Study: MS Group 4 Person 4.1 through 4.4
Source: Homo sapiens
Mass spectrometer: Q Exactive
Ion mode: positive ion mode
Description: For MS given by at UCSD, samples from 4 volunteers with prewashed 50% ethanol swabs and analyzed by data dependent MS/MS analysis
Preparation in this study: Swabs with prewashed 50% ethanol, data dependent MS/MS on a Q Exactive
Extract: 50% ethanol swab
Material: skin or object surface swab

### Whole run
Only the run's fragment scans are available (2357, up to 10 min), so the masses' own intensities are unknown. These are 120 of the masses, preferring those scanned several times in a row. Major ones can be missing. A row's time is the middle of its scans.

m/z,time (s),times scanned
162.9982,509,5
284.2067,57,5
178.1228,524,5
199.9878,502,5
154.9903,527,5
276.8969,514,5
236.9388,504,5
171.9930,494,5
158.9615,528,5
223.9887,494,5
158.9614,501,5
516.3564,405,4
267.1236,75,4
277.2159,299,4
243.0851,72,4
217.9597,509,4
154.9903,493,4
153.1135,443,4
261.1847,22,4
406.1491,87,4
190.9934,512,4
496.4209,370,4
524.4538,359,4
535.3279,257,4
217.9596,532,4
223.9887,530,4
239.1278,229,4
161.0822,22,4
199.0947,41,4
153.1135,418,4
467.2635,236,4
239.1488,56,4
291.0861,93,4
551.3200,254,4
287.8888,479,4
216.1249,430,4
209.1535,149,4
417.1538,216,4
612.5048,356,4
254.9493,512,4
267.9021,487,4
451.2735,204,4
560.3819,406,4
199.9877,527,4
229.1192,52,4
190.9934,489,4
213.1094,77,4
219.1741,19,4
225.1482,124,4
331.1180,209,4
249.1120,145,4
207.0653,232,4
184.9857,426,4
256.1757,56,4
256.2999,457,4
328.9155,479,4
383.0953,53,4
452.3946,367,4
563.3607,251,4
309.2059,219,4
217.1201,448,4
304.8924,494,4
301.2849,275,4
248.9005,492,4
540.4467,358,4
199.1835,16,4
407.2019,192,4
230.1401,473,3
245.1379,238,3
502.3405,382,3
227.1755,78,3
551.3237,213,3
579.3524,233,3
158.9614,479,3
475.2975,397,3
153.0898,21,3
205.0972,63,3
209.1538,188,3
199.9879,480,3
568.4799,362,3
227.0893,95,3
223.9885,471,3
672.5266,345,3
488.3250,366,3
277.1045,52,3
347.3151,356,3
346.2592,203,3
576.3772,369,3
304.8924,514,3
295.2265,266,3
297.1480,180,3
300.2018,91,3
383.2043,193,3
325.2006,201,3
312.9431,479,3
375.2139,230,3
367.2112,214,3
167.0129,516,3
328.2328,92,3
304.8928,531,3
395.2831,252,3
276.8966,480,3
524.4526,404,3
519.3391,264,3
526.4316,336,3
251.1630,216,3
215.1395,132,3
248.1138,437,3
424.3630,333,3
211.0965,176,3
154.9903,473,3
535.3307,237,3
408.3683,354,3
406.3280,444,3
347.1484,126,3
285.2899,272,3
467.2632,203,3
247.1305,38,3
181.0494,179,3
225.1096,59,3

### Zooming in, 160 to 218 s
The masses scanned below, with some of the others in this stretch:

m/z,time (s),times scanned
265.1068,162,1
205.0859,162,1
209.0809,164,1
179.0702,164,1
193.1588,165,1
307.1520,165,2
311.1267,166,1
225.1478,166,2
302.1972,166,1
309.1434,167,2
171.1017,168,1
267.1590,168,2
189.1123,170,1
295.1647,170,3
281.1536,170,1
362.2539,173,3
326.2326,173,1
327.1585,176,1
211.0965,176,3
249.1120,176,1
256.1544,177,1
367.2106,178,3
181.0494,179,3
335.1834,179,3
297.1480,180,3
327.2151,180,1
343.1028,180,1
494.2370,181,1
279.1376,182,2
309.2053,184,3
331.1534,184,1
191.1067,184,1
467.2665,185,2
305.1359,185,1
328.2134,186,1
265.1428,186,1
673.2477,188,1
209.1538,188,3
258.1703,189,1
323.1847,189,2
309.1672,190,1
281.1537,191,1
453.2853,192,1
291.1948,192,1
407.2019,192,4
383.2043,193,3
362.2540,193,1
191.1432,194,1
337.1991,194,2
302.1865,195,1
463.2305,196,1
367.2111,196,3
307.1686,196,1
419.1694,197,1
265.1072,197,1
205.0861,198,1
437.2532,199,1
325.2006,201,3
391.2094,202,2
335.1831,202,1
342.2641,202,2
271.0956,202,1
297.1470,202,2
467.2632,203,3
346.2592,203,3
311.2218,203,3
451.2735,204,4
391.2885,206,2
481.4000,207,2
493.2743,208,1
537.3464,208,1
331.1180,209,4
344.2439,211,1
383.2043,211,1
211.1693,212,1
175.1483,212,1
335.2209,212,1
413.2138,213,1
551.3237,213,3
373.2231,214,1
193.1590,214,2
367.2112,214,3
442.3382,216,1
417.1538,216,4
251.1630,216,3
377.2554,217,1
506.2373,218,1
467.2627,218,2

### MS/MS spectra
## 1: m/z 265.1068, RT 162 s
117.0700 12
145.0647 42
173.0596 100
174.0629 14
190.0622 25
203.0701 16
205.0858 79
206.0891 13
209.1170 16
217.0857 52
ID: Ion formula C14H17O5+; adduct and structure open. (p = 1.00).
Peak assignments:
217.0857 C13H13O3+ loss of CH4O2
209.1170 C12H17O3+ loss of C2O2
205.0858 C12H13O3+ loss of C2H4O2
203.0701 C12H11O3+ loss of C2H6O2
190.0622 C11H10O3+•
173.0596 C11H9O2+ loss of C3H8O3
145.0647 C10H9O+
117.0700 C9H9+

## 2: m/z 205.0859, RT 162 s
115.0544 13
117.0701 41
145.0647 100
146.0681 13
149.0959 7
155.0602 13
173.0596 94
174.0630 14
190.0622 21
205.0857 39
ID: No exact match. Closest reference: Sinapyl alcohol, COc1cc(C=CCO)cc(OC)c1O ([M+H-H2O]+ 193.0859), shifted by +12.0000 (+C). 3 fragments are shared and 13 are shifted. Ion formula C12H13O3+. The scaffold is a hypothesis.
Peak assignments:
205.0857 C12H13O3+ (precursor)
190.0622 C11H10O3+•
173.0596 C11H9O2+ loss of CH4O
145.0647 C10H9O+ loss of C2H4O2
117.0701 C9H9+ loss of C3H4O3
115.0544 C9H7+ loss of C3H6O3

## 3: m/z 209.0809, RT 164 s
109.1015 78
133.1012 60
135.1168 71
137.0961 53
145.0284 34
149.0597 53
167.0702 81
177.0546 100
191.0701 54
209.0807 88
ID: Ion formula C11H13O4+; adduct and structure open. (p = 1.00).
Peak assignments:
209.0807 C11H13O4+ (precursor)
191.0701 C11H11O3+ loss of H2O
177.0546 C10H9O3+ loss of CH4O
167.0702 C9H11O3+ loss of C2H2O
149.0597 C9H9O2+ loss of C2H4O2
145.0284 C9H5O2+
137.0961 C9H13O+ loss of C2O3
109.1015 C8H13+ loss of C3O4

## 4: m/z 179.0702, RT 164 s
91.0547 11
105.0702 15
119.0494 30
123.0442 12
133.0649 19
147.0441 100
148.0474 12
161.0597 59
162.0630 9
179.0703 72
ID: Neutral formula C10H10O3 ([M+H]+); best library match Coniferyl aldehyde, SMILES COc1cc(C=CC=O)ccc1O. Class: Benzenoids > Phenols.
Peak assignments:
179.0703 C10H11O3+ (precursor)
161.0597 C10H9O2+ loss of H2O
147.0441 C9H7O2+ coumaroyl acylium
133.0649 C9H9O+ loss of CH2O2
123.0442 C7H7O2+ loss of C3H4O
119.0494 C8H7O+ loss of C2H4O2
105.0702 C8H9+ loss of C2H2O3
91.0547 C7H7+ benzyl/tropylium

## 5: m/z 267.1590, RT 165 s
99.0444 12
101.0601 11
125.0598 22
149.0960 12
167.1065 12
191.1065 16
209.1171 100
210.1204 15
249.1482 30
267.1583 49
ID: Ion formula C15H23O4+; adduct and structure open. (p = 1.00).
Peak assignments:
267.1583 C15H23O4+ (precursor)
249.1482 C15H21O3+ loss of H2O
209.1171 C12H17O3+ loss of C3H6O
191.1065 C12H15O2+ loss of C3H8O2
167.1065 C10H15O2+
149.0960 C10H13O+
125.0598 C7H9O2+
101.0601 C5H9O2+
99.0444 C5H7O2+

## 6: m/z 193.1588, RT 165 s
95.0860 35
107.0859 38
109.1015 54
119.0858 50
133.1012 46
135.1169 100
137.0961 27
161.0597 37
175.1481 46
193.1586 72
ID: Ion formula C13H21O+; adduct and structure open. (p = 1.00).
Peak assignments:
193.1586 C13H21O+ (precursor)
175.1481 C13H19+ loss of H2O
137.0961 C9H13O+ loss of C4H8
135.1169 C10H15+ loss of C3H6O
133.1012 C10H13+ loss of C3H8O
119.0858 C9H11+ loss of C4H10O
109.1015 C8H13+ loss of C5H8O
107.0859 C8H11+ loss of C5H10O
95.0860 C7H11+ loss of C6H10O

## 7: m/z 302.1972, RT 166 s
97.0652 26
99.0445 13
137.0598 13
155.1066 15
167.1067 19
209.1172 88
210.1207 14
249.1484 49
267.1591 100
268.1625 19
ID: Ion C15H28NO5+, likely [M+NH4]+ of C15H24O5; structure open. (p = 0.96).
Peak assignments:
267.1591 C15H23O4+ loss of H2O + NH3
249.1484 C15H21O3+ loss of 2 H2O + NH3
209.1172 C12H17O3+
167.1067 C10H15O2+
155.1066 C9H15O2+
137.0598 C8H9O2+
99.0445 C5H7O2+
97.0652 C6H9O+

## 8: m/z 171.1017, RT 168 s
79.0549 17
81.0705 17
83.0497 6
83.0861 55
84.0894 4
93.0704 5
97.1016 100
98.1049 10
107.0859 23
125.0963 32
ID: Ion formula C9H15O3+; adduct and structure open. (p = 1.00).
Peak assignments:
125.0963 C8H13O+ loss of CH2O2
107.0859 C8H11+ loss of CH2O2 + H2O
97.1016 C7H13+ loss of C2H2O3
93.0704 C7H9+ loss of C2H6O3
83.0861 C6H11+ loss of C3H4O3
83.0497 C5H7O+ loss of C4H8O2
81.0705 C6H9+ loss of C3H6O3
79.0549 C6H7+ loss of C3H8O3

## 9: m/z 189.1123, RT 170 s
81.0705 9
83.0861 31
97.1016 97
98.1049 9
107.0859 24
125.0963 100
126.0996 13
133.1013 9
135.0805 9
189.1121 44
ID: Ion C9H17O4+, likely [M+H]+ of C9H16O4; structure open. (p = 0.95). Class: Fatty Acyls.
Peak assignments:
189.1121 C9H17O4+ (precursor)
135.0805 C9H11O+ loss of 3 H2O
125.0963 C8H13O+ loss of CH2O2 + H2O
107.0859 C8H11+
97.1016 C7H13+ loss of C2H4O4
83.0861 C6H11+
81.0705 C6H9+
Chance of each structure for C9H16O4 [M+H]+:
Azelaic acid, O=C(O)CCCCCCCC(=O)O, p=0.50
3-ethylheptanedioic acid, CCC(CCCC(=O)O)CC(=O)O, p=0.03
3,4-dimethylheptanedioic acid, CC(CCC(=O)O)C(C)CC(=O)O, p=0.03
something else, p=0.44

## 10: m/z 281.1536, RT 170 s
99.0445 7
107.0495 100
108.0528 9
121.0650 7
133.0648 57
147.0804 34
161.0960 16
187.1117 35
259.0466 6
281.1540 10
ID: Ion formula C19H21O2+; adduct and structure open. (p = 0.98).
Peak assignments:
281.1540 C19H21O2+ (precursor)
187.1117 C13H15O+ loss of C6H6O
161.0960 C11H13O+
147.0804 C10H11O+
133.0648 C9H9O+
121.0650 C8H9O+
107.0495 C7H7O+
99.0445 C5H7O2+

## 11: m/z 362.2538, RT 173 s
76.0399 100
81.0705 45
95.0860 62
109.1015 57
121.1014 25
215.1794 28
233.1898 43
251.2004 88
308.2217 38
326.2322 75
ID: Ion C18H36NO6+, likely [M+H]+ of C18H35NO6; structure open. (p = 0.99). Class: Carboxylic acids and derivatives.
Peak assignments:
326.2322 C18H32NO4+ loss of 2 H2O
308.2217 C18H30NO3+ loss of 3 H2O
251.2004 C16H27O2+
233.1898 C16H25O+
215.1794 C16H23+
121.1014 C9H13+
109.1015 C8H13+
95.0860 C7H11+
81.0705 C6H9+
76.0399 C2H6NO2+
Chance of each structure for C18H35NO6 [M+H]+:
O=C(O)CNC(=O)CCCCCCCC(O)C(O)CCCCCCO (in silico), p=0.16
something else, p=0.84

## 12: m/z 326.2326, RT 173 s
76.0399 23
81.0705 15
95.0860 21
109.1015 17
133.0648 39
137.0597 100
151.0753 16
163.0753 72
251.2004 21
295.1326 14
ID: Appears at about the same time as scan 11, and the two masses fit one molecule, C18H35NO6, as [M+H]+ there and [M+H-2H2O]+ here. That would make the ion C18H32NO4+.
Peak assignments:
251.2004 C16H27O2+ loss of C2H5NO2
163.0753 C10H11O2+
151.0753 C9H11O2+
137.0597 C8H9O2+
133.0648 C9H9O+
109.1015 C8H13+
95.0860 C7H11+
81.0705 C6H9+

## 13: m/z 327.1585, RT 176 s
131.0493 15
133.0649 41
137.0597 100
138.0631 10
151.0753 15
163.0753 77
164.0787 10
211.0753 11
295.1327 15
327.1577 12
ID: Ion formula C20H23O4+; adduct and structure open. (p = 1.00).
Peak assignments:
327.1577 C20H23O4+ (precursor)
295.1327 C19H19O3+ loss of CH4O
211.0753 C14H11O2+
163.0753 C10H11O2+
151.0753 C9H11O2+
137.0597 C8H9O2+
133.0649 C9H9O+
131.0493 C9H7O+

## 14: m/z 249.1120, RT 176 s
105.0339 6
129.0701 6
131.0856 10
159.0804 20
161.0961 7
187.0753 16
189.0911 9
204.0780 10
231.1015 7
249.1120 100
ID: Ion formula C14H17O4+; adduct and structure open. (p = 1.00).
Peak assignments:
249.1120 C14H17O4+ (precursor)
231.1015 C14H15O3+ loss of H2O
204.0780 C12H12O3+•
189.0911 C12H13O2+ loss of C2H4O2
187.0753 C12H11O2+ loss of C2H6O2
161.0961 C11H13O+ loss of C3H4O3
159.0804 C11H11O+ loss of C3H6O3
131.0856 C10H11+
129.0701 C10H9+
105.0339 C7H5O+

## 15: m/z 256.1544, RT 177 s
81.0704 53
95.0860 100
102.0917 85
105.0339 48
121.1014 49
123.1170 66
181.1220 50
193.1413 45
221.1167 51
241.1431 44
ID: Ion formula C13H22NO4+; adduct and structure open. (p = 0.96).
Peak assignments:
221.1167 C13H17O3+ loss of H2O + NH3
181.1220 C11H17O2+ loss of C2H5NO2
123.1170 C9H15+
121.1014 C9H13+
105.0339 C7H5O+
95.0860 C7H11+
81.0704 C6H9+

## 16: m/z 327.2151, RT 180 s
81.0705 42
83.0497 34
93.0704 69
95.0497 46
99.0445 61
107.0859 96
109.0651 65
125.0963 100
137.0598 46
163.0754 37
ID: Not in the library, but it fragments like Sterebin A (CC(=O)C=CC1C(C)(O)C(O)C(O)C2C(C)(C)CCCC21C) offset by +15.9949 = +O. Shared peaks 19, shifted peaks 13. Ion C18H31O5+, neutral C18H30O5. Treat the relationship as a lead only.
Peak assignments:
137.0598 C8H9O2+
125.0963 C8H13O+
109.0651 C7H9O+
107.0859 C8H11+
99.0445 C5H7O2+
95.0497 C6H7O+
93.0704 C7H9+
83.0497 C5H7O+
81.0705 C6H9+

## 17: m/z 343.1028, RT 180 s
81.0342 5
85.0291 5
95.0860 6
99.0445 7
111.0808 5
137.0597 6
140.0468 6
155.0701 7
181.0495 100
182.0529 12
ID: Ion C15H19O9+, likely [M+H]+ of C15H18O9; structure open. (p = 0.81).
Peak assignments:
181.0495 C9H9O4+
155.0701 C8H11O3+
137.0597 C8H9O2+
111.0808 C7H11O+
99.0445 C5H7O2+
95.0860 C7H11+
85.0291 C4H5O2+
81.0342 C5H5O+

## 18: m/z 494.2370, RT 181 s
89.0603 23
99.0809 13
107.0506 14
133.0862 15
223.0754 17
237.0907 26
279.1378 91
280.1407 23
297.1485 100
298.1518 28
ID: Ion C25H36NO9+, likely [M+NH4]+ of C25H32O9; structure open. (p = 0.97).
Peak assignments:
297.1485 C19H21O3+
237.0907 C16H13O2+
223.0754 C15H11O2+
133.0862 C6H13O3+
99.0809 C6H11O+
89.0603 C4H9O2+

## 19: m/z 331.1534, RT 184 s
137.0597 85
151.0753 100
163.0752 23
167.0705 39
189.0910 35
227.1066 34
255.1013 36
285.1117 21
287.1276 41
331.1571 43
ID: Ion C19H23O5+, likely [M+H]+ of C19H22O5; structure open. (p = 0.96).
Peak assignments:
331.1571 C19H23O5+ (precursor)
287.1276 C17H19O4+ loss of C2H4O
285.1117 C17H17O4+ loss of C2H6O
255.1013 C16H15O3+ loss of C3H8O2
227.1066 C15H15O2+
189.0910 C12H13O2+
167.0705 C9H11O3+
163.0752 C10H11O2+
151.0753 C9H11O2+
137.0597 C8H9O2+

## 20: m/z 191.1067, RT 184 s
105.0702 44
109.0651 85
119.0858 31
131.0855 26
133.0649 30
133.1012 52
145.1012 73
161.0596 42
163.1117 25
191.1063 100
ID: Ion formula C12H15O2+; adduct and structure open. (p = 1.00).
Peak assignments:
191.1063 C12H15O2+ (precursor)
163.1117 C11H15O+ loss of CO
161.0596 C10H9O2+ loss of C2H6
145.1012 C11H13+ loss of CH2O2
133.1012 C10H13+ loss of C2H2O2
133.0649 C9H9O+ loss of C3H6O
131.0855 C10H11+ loss of C2H4O2
119.0858 C9H11+ loss of C3H4O2
109.0651 C7H9O+ loss of C5H6O
105.0702 C8H9+ loss of C4H6O2

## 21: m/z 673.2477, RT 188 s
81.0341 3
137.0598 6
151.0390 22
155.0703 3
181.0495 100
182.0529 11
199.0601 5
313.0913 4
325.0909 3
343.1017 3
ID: Ion formula C34H41O14+; adduct and structure open. (p = 0.97).
Peak assignments:
199.0601 C9H11O5+
181.0495 C9H9O4+
151.0390 C8H7O3+
137.0598 C8H9O2+

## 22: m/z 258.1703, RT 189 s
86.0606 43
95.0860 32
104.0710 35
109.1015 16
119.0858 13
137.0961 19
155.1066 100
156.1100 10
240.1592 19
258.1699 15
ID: Ion C13H24NO4+, likely [M+H]+ of C13H23NO4; structure open. (p = 0.89).
Peak assignments:
258.1699 C13H24NO4+ (precursor)
240.1592 C13H22NO3+ loss of H2O
155.1066 C9H15O2+
137.0961 C9H13O+
119.0858 C9H11+
109.1015 C8H13+
104.0710 C4H10NO2+
95.0860 C7H11+
86.0606 C4H8NO+

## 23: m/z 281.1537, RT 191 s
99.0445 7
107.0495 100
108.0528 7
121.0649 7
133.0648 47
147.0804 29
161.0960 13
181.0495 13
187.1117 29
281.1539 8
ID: Ion formula C19H21O2+; adduct and structure open. (p = 0.98).
Peak assignments:
281.1539 C19H21O2+ (precursor)
187.1117 C13H15O+ loss of C6H6O
161.0960 C11H13O+
147.0804 C10H11O+
133.0648 C9H9O+
121.0649 C8H9O+
107.0495 C7H7O+
99.0445 C5H7O2+

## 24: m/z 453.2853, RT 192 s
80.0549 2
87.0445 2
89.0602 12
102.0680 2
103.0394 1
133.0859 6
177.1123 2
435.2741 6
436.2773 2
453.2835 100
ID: Level 4: C25H41O7+.
Peak assignments:
453.2835 C25H41O7+ (precursor)
435.2741 C25H39O6+ loss of H2O
103.0394 C4H7O3+
87.0445 C4H7O2+

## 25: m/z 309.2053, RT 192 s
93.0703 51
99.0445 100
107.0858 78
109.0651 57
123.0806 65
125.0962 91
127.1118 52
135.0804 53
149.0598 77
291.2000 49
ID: Ion formula C18H29O4+; adduct and structure open. (p = 1.00).
Peak assignments:
149.0598 C9H9O2+
135.0804 C9H11O+
127.1118 C8H15O+
125.0962 C8H13O+
123.0806 C8H11O+
109.0651 C7H9O+
107.0858 C8H11+
99.0445 C5H7O2+
93.0703 C7H9+

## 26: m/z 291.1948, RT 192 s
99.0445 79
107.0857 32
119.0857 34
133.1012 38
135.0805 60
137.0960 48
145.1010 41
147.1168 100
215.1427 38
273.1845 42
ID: Ion formula C18H27O3+; adduct and structure open. (p = 1.00).
Peak assignments:
273.1845 C18H25O2+ loss of H2O
215.1427 C15H19O+ loss of C3H8O2
147.1168 C11H15+
145.1010 C11H13+
137.0960 C9H13O+
135.0805 C9H11O+
133.1012 C10H13+
119.0857 C9H11+
107.0857 C8H11+
99.0445 C5H7O2+

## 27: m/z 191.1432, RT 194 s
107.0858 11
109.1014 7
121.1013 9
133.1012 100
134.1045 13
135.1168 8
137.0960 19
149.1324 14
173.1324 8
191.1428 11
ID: Ion formula C13H19O+; adduct and structure open. (p = 1.00).
Peak assignments:
191.1428 C13H19O+ (precursor)
173.1324 C13H17+ loss of H2O
149.1324 C11H17+ loss of C2H2O
137.0960 C9H13O+ loss of C4H6
135.1168 C10H15+ loss of C3H4O
133.1012 C10H13+ loss of C3H6O
121.1013 C9H13+ loss of C4H6O
109.1014 C8H13+ loss of C5H6O
107.0858 C8H11+ loss of C5H8O
Chance of each structure:
CC1=CC(=O)CC(C)(C)C1C=CC(C)O as [M+H-H2O]+, p=0.04
4-(2,6,6-Trimethylcyclohexa-1,3-dienyl)but-3-en-2-one, CC(=O)C=CC1=C(C)C=CCC1(C)C as [M+H]+, p=0.04
CC(=O)C=CC1C(C)=CCC(O)C1(C)C as [M+H-H2O]+, p=0.04
Megastigmatrienone, C=CC=CC1C(C)=CC(=O)CC1(C)C as [M+H]+, p=0.03
something else, p=0.85

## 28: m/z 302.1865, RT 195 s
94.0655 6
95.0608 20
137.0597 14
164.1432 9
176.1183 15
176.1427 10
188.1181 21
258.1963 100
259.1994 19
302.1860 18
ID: Level 4: C17H23N3O2 | [M+H]+.
Peak assignments:
302.1860 C17H24N3O2+ (precursor)
258.1963 C16H24N3+ loss of CO2
188.1181 C11H14N3+
176.1427 C12H18N+
176.1183 C10H14N3+
164.1432 C11H18N+
137.0597 C8H9O2+
95.0608 C5H7N2+
94.0655 C6H8N+

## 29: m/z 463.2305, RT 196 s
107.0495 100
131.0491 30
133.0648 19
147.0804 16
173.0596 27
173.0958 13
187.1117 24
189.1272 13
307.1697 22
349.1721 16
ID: C25H34O8, [M+H]+: 2-[1,7-bis(4-hydroxyphenyl)heptan-3-yloxy]-6-(hydroxymethyl)oxane-3,4,5-triol or an isomer (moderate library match). OCC1OC(OC(CCCCc2ccc(O)cc2)CCc2ccc(O)cc2)C(O)C(O)C1O. Compound class: Phenylpropanoids and polyketides / Diarylheptanoids.
Peak assignments:
189.1272 C13H17O+
187.1117 C13H15O+
173.0958 C12H13O+
173.0596 C11H9O2+
147.0804 C10H11O+
133.0648 C9H9O+
131.0491 C9H7O+
107.0495 C7H7O+

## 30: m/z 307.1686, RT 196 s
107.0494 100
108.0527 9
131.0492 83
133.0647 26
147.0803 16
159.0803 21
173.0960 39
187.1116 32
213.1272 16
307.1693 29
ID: Ion formula C21H23O2+; adduct and structure open. (p = 0.98).
Peak assignments:
307.1693 C21H23O2+ (precursor)
213.1272 C15H17O+ loss of C6H6O
187.1116 C13H15O+
173.0960 C12H13O+
159.0803 C11H11O+
147.0803 C10H11O+
133.0647 C9H9O+
131.0492 C9H7O+
107.0494 C7H7O+

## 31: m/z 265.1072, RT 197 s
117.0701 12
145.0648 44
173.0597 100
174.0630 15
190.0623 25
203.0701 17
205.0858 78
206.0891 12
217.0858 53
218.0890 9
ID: Ion formula C14H17O5+; adduct and structure open. (p = 1.00).
Peak assignments:
217.0858 C13H13O3+ loss of CH4O2
205.0858 C12H13O3+ loss of C2H4O2
203.0701 C12H11O3+ loss of C2H6O2
190.0623 C11H10O3+•
173.0597 C11H9O2+ loss of C3H8O3
145.0648 C10H9O+
117.0701 C9H9+

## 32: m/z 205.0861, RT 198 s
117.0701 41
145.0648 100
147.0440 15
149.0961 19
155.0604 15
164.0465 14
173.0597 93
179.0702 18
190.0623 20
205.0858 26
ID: Ion formula C12H13O3+; adduct and structure open. (p = 1.00).
Peak assignments:
205.0858 C12H13O3+ (precursor)
190.0623 C11H10O3+•
179.0702 C10H11O3+ loss of C2H2
173.0597 C11H9O2+ loss of CH4O
164.0465 C9H8O3+•
149.0961 C10H13O+ loss of C2O2
147.0440 C9H7O2+ loss of C3H6O
145.0648 C10H9O+ loss of C2H4O2
117.0701 C9H9+ loss of C3H4O3

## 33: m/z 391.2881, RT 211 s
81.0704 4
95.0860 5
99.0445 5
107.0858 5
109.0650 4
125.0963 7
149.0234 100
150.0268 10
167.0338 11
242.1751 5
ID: Tentative formulas, best first: C21H43O4S+, score 0.24. Fragments with one fitting formula: 125.0963 C8H13O+, 107.0858 C8H11+, 95.0860 C7H11+.

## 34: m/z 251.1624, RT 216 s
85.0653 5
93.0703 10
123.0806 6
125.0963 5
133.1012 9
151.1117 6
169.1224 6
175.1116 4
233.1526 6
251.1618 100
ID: Tentative formulas, best first: C13H24NaO3+, score 0.13. Neutral losses: H2O to 233.1526. Fragments with one fitting formula: 133.1012 C10H13+, 125.0963 C8H13O+, 85.0653 C5H9O+.

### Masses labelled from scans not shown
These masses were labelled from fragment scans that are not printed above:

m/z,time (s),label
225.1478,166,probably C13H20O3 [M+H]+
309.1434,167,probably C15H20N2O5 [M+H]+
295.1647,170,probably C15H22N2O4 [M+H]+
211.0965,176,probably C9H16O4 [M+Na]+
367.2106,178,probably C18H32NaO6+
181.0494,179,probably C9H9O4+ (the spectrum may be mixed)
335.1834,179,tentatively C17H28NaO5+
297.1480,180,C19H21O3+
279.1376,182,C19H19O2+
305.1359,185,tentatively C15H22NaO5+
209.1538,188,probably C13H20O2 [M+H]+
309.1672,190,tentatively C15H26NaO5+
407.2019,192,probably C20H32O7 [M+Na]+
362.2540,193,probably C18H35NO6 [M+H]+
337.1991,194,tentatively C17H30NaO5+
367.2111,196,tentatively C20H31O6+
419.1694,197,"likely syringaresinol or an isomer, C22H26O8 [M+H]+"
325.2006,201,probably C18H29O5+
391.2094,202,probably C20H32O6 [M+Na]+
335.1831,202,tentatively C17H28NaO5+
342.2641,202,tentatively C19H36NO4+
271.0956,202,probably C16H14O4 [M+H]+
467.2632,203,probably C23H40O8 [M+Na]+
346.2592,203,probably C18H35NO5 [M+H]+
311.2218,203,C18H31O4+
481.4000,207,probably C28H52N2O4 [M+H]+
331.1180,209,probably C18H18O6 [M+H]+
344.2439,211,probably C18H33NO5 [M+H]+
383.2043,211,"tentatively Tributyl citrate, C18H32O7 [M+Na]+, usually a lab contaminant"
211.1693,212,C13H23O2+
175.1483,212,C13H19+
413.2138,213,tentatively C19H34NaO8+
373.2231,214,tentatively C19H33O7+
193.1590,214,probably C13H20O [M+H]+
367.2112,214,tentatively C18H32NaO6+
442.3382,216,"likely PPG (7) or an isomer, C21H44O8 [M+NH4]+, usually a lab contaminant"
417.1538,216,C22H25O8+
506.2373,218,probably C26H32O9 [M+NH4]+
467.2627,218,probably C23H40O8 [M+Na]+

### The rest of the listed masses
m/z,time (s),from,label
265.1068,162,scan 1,C14H17O5+
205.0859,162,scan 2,C12H13O3+
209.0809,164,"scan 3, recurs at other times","C11H13O4+ (perhaps background, or a peak's tail)"
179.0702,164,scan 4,"putatively Coniferyl aldehyde, C10H10O3 [M+H]+"
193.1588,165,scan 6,C13H21O+
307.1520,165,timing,probably [M+Na]+ of the molecule that gives 302.1972 (C15H24O5)
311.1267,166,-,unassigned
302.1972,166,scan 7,probably C15H24O5 [M+NH4]+
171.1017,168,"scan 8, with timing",probably [M+H-H2O]+ of the molecule that gives 189.1123 (C9H16O4)
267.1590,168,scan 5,C15H23O4+
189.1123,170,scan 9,probably C9H16O4 [M+H]+
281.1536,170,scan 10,C19H21O2+
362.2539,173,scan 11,probably C18H35NO6 [M+H]+
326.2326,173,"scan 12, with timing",probably [M+H-2H2O]+ of the molecule that gives 362.2539 (C18H35NO6)
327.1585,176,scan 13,C20H23O4+
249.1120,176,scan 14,C14H17O4+
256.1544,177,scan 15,C13H22NO4+
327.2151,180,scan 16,C18H31O5+
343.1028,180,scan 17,probably C15H18O9 [M+H]+
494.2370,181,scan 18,probably C25H32O9 [M+NH4]+
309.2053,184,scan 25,C18H29O4+
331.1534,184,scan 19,probably C19H22O5 [M+H]+
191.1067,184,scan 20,C12H15O2+
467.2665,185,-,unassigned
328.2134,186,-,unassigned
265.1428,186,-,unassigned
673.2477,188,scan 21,C34H41O14+
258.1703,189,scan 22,probably C13H23NO4 [M+H]+
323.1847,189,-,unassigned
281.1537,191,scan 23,C19H21O2+
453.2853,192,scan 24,C25H41O7+
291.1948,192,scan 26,C18H27O3+
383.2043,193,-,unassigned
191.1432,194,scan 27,C13H19O+
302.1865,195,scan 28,probably C17H23N3O2 [M+H]+
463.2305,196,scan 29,"tentatively 2-[1,7-bis(4-hydroxyphenyl)heptan-3-yloxy]-6-(hydroxymethyl)oxane-3,4,5-triol or an isomer, C25H34O8 [M+H]+"
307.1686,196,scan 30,C21H23O2+
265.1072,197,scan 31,C14H17O5+
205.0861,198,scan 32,C12H13O3+
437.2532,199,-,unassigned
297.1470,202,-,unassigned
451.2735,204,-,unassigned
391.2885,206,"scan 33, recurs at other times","unassigned (perhaps background, or a peak's tail)"
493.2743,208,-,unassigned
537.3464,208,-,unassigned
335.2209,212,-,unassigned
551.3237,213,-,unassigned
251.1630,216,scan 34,unassigned
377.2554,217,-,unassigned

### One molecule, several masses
- At 166 s, 2 masses probably come from one molecule, C15H24O5: 302.1972 [M+NH4]+ and 307.1520 [M+Na]+.
- At 170 s, 2 masses probably come from one molecule, C9H16O4: 189.1123 [M+H]+ and 171.1017 [M+H-H2O]+.
- At 173 s, 2 masses probably come from one molecule, C18H35NO6: 362.2539 [M+H]+ and 326.2326 [M+H-2H2O]+.